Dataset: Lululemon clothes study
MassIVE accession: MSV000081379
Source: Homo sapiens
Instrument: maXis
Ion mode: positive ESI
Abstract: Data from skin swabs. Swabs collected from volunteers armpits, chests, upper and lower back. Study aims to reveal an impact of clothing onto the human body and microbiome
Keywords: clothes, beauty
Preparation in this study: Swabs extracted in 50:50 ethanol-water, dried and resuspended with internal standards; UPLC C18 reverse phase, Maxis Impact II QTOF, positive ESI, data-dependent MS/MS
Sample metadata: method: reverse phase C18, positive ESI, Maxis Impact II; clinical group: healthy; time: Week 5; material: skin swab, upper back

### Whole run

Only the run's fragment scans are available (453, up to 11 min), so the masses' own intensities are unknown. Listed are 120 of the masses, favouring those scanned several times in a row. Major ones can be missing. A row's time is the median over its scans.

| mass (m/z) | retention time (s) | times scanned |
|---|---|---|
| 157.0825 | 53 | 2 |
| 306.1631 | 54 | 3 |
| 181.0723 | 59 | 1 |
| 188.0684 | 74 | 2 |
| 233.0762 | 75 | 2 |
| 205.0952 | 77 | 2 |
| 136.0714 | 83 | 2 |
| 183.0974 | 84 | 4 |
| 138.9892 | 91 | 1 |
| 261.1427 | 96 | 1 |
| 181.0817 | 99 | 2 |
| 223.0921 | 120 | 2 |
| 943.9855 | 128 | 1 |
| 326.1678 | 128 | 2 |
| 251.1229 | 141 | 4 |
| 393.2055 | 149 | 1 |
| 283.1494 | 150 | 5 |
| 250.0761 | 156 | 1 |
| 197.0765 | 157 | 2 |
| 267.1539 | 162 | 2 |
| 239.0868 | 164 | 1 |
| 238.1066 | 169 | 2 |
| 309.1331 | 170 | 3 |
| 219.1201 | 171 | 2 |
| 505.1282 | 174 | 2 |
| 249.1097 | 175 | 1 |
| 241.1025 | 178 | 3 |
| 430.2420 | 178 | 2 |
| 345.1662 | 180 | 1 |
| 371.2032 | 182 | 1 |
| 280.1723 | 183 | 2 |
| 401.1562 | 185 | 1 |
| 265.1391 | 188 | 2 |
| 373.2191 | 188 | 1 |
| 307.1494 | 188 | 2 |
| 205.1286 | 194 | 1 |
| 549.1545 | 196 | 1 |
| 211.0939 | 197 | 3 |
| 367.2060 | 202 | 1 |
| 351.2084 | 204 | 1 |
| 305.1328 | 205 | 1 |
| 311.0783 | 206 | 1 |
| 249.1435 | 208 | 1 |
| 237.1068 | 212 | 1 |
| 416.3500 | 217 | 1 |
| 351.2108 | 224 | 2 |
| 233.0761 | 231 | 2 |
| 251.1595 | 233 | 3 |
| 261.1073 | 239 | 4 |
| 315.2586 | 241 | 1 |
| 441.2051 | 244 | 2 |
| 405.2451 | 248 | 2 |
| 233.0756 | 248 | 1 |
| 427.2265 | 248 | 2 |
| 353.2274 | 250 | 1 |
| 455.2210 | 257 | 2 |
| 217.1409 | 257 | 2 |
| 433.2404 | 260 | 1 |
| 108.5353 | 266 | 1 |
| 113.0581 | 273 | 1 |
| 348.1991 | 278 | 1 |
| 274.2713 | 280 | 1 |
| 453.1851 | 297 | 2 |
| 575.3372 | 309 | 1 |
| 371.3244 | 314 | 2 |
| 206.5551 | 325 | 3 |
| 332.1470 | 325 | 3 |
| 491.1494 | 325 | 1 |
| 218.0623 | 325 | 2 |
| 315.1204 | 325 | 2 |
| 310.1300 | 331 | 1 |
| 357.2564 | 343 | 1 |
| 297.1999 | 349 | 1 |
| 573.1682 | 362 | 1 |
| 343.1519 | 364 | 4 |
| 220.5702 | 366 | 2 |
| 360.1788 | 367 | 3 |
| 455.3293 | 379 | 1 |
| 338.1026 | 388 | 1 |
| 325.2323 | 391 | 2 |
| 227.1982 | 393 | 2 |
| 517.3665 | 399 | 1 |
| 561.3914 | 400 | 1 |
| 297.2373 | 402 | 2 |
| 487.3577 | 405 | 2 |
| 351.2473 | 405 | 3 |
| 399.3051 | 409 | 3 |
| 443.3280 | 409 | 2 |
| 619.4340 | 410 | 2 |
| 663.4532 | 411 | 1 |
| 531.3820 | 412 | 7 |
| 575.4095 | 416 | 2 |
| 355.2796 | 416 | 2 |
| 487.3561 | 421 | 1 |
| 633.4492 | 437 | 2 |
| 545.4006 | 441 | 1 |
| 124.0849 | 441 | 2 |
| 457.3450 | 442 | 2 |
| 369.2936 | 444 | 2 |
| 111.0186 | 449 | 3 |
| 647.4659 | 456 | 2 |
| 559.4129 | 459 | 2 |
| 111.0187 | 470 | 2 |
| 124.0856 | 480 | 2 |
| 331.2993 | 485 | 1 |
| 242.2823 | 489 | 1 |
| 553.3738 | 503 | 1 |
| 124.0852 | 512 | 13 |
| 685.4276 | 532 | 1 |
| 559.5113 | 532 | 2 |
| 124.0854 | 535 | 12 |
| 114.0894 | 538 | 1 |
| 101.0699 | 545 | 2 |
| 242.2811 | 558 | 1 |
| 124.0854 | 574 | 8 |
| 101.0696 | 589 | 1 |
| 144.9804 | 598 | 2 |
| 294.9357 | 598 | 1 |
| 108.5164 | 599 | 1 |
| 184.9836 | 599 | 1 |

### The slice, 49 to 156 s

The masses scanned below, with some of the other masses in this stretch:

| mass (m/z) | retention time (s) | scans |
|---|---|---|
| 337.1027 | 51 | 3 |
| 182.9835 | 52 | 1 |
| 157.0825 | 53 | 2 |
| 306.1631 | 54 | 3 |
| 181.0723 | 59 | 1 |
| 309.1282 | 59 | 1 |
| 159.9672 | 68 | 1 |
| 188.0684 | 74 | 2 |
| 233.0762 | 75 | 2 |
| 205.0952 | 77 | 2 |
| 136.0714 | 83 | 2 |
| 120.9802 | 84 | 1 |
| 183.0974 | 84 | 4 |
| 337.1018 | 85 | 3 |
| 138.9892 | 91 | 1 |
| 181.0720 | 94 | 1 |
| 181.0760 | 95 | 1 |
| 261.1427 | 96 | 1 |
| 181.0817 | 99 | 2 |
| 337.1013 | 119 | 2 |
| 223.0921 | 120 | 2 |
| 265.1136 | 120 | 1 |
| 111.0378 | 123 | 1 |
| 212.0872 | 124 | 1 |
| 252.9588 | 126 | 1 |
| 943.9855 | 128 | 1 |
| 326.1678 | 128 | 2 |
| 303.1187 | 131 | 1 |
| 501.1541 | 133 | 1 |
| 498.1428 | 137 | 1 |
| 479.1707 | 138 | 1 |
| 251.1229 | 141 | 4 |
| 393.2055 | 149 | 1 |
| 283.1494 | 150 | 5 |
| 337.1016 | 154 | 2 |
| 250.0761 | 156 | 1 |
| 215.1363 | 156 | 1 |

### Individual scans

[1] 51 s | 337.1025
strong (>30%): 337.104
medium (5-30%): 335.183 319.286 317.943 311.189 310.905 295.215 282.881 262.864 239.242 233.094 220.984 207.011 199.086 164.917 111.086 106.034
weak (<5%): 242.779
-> Tentative composition C18H18NaO5+. Another ion of the same compound would help confirm this.

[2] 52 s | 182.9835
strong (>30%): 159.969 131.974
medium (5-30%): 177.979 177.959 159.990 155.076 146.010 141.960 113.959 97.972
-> Likely inorganic or metal-containing ion. Confidence 0.80.

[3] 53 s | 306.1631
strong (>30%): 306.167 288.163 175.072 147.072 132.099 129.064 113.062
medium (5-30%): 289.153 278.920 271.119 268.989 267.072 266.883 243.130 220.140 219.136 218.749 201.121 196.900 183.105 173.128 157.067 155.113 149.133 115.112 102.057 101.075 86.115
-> Tentative composition C12H24N3O6+. A better scan would help confirm this.

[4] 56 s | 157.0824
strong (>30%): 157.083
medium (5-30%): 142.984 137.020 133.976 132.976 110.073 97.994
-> Tentative composition C6H14NaO3+. A better scan would help confirm this. Much of the strong signal is not assigned to this ion.

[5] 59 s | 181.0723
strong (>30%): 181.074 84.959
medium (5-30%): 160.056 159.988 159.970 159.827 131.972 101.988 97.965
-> Ion formula C7H9N4O2+; adduct and structure open. A better scan would help confirm this. Much of the strong signal is not assigned to this ion.

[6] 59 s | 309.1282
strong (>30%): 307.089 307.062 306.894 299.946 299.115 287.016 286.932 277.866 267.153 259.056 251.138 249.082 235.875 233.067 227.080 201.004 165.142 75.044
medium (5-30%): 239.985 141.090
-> Tentative composition C14H22NaO6+. Another ion of the same compound would help confirm this.

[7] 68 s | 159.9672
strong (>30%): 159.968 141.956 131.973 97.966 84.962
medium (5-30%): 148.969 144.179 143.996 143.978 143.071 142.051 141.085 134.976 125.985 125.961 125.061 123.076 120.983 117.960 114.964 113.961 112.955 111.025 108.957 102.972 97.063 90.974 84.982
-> Precursor loses H2O to 141.956, CO to 131.973, CH2O2 to 113.961. Formula: undetermined. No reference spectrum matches.

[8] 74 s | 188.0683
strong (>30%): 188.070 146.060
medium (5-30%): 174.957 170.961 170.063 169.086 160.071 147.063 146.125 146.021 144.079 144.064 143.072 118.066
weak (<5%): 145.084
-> Ion formula C11H10NO2+; adduct and structure open. A better scan would help confirm this.

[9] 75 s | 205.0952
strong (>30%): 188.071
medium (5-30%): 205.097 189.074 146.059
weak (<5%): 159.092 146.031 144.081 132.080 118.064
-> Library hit: Tryptophan; C11H12N2O2; [M+H]+; NC(Cc1c[nH]c2ccccc12)C(=O)O. Could also be O=C(O)CNCc1c[nH]c2ccccc12.
Peaks:
118.064 C8H8N+ (C3H5NO2 lost)
132.080 C9H10N+ (C2H3NO2 lost)
144.081 C10H10N+ (CH3NO2 lost)
146.059 C9H8NO+ (C2H5NO lost)
159.092 C10H11N2+ (CH2O2 lost)
188.071 C11H10NO2+ (NH3 lost)
205.097 C11H13N2O2+ (precursor)

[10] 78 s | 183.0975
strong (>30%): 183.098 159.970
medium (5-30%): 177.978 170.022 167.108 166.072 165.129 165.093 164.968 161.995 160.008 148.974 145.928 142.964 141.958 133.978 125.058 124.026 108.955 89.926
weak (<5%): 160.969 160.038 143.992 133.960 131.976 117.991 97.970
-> Likely inorganic or metal-containing ion. A better scan would help confirm this. Confidence 0.78.

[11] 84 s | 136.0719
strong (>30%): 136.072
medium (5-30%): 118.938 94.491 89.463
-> Tentative composition C3H10N3O3+. A better scan would help confirm this.

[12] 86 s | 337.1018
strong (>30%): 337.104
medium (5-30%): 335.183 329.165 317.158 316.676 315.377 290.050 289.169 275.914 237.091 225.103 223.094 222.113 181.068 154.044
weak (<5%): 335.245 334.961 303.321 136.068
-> Ion formula C18H18NaO5+; adduct and structure open. Another ion of the same compound would help confirm this.

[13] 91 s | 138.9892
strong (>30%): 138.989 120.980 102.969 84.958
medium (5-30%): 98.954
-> Likely inorganic or metal-containing ion. Confidence 0.80.

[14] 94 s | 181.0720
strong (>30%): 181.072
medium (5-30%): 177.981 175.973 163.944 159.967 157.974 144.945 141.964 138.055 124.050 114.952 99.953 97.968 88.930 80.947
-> Likely inorganic or metal-containing ion. A better scan would help confirm this. Confidence 0.77.

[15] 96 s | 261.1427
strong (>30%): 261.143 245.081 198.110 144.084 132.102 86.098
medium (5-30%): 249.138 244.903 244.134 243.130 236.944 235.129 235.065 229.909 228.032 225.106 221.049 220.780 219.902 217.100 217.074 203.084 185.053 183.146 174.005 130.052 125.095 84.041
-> Ion formula C11H21N2O5+; adduct and structure open. A better scan would help confirm this.

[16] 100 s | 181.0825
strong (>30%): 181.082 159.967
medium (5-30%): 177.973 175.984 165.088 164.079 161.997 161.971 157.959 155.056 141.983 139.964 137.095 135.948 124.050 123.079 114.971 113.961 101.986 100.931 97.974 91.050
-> Ion formula C8H14NaO3+; adduct and structure open. Another ion of the same compound would help confirm this.

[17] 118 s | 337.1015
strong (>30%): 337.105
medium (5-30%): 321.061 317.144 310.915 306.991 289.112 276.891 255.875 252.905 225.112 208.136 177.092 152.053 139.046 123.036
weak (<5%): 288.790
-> Ion formula C18H18NaO5+; adduct and structure open. Another ion of the same compound would help confirm this.

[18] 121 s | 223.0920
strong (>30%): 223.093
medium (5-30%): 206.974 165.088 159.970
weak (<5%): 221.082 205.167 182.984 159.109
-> Tentative composition C10H16NaO4+. A better scan would help confirm this.

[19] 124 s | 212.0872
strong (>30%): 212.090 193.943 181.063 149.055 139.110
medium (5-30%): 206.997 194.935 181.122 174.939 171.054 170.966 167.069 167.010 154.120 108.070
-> Ion formula C8H15NNaO4+; adduct and structure open. Another ion of the same compound would help confirm this. Much of the strong signal is not assigned to this ion.

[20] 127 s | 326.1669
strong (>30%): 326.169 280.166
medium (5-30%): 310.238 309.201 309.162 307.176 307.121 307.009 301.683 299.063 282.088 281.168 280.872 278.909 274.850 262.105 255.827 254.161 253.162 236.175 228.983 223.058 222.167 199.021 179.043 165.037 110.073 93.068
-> Tentative composition C15H24N3O5+. A better scan would help confirm this. Confidence 0.70.
Possible structures for C15H23N3O5 [M+H]+ (probability):
0.13 O=C(O)CCCCCCCC(=O)NC(Cc1cnc[nH]1)C(=O)O (in silico)
0.87 not listed
Peaks:
93.068 C2H9N2O2+
236.175 C13H22N3O+ (C2H2O4 lost)
262.105 C14H16NO4+
280.166 C14H22N3O3+ (CH2O2 lost)
326.169 C15H24N3O5+ (precursor)

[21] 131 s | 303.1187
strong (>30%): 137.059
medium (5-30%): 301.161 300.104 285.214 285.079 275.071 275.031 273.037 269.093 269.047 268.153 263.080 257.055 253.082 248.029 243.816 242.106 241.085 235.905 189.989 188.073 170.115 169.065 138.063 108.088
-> Tentative composition C17H19O5+. A better scan would help confirm this. Much of the strong signal is not assigned to this ion.

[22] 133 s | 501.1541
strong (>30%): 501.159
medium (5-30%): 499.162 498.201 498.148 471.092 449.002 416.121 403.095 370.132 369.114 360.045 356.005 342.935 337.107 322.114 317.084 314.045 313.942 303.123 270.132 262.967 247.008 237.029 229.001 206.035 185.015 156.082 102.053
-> Tentative composition C20H30NaO13+. Another ion of the same compound would help confirm this.

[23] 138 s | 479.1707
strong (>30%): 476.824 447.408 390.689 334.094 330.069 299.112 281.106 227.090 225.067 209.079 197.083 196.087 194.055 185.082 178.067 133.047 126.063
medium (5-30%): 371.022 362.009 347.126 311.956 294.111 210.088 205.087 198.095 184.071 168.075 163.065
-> Ion formula C20H31O13+; adduct and structure open. A better scan would help confirm this.

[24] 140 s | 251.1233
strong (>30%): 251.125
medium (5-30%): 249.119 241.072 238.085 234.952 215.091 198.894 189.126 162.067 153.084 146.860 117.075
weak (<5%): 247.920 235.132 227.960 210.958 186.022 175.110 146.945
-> Tentative composition C12H20NaO4+. A better scan would help confirm this.

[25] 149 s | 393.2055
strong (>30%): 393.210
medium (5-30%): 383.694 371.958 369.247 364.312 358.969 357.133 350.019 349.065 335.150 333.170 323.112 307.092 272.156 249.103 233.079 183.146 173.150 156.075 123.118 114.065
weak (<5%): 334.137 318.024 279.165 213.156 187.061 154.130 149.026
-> Tentative composition C16H34NaO9+. Another ion of the same compound would help confirm this.

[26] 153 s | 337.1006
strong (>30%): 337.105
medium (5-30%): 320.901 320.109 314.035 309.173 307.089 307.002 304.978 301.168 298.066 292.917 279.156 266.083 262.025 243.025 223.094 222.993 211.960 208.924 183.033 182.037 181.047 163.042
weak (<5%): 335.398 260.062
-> Tentative composition C18H18NaO5+. Another ion of the same compound would help confirm this.

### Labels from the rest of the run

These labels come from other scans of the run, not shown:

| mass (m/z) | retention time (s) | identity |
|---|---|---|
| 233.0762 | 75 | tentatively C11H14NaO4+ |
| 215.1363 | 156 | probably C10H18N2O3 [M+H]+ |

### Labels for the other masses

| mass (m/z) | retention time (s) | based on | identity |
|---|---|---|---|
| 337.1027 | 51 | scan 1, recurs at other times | tentatively C18H18NaO5+ (perhaps background, or a peak's tail) |
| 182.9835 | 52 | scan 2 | probably an inorganic or metal-containing ion |
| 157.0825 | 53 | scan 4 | tentatively C6H14NaO3+ (the spectrum may be mixed) |
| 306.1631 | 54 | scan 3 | tentatively C12H24N3O6+ |
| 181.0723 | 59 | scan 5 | probably C7H9N4O2+ (the spectrum may be mixed) |
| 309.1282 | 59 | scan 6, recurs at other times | tentatively C14H22NaO6+ (perhaps background, or a peak's tail) |
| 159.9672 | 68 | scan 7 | unknown |
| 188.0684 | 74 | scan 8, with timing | probably [M+H-NH3]+ of the molecule that gives 205.0952 (putatively Tryptophan or an isomer) |
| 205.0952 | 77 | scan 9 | putatively Tryptophan or an isomer, C11H12N2O2 [M+H]+ |
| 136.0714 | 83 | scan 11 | tentatively C3H10N3O3+ |
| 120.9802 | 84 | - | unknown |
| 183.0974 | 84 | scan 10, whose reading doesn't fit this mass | unknown |
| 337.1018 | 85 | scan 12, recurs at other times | probably C18H18NaO5+ (perhaps background, or a peak's tail) |
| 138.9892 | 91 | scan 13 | probably an inorganic or metal-containing ion |
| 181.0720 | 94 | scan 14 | probably an inorganic or metal-containing ion |
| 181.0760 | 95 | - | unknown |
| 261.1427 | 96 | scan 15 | probably C11H21N2O5+ |
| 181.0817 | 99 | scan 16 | probably C8H14NaO3+ |
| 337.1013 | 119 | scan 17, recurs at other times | probably C18H18NaO5+ (perhaps background, or a peak's tail) |
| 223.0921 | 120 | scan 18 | tentatively C10H16NaO4+ |
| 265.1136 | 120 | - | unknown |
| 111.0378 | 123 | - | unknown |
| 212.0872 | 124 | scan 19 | probably C8H15NNaO4+ (the spectrum may be mixed) |
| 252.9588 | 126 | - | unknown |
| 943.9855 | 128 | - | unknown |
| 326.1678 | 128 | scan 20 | tentatively C15H24N3O5+ |
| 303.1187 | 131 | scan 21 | tentatively C17H19O5+ (the spectrum may be mixed) |
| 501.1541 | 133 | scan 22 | tentatively C20H30NaO13+ |
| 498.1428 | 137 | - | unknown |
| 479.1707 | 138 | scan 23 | probably C20H31O13+ |
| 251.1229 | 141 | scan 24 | tentatively C12H20NaO4+ |
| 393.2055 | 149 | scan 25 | tentatively C16H34NaO9+ |
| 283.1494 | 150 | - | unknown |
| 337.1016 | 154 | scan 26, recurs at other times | tentatively C18H18NaO5+ (perhaps background, or a peak's tail) |
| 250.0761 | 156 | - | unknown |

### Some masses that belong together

- At 77 s, 2 masses probably come from one molecule, putatively Tryptophan or an isomer (C11H12N2O2): 205.0952 [M+H]+ and 188.0684 [M+H-NH3]+.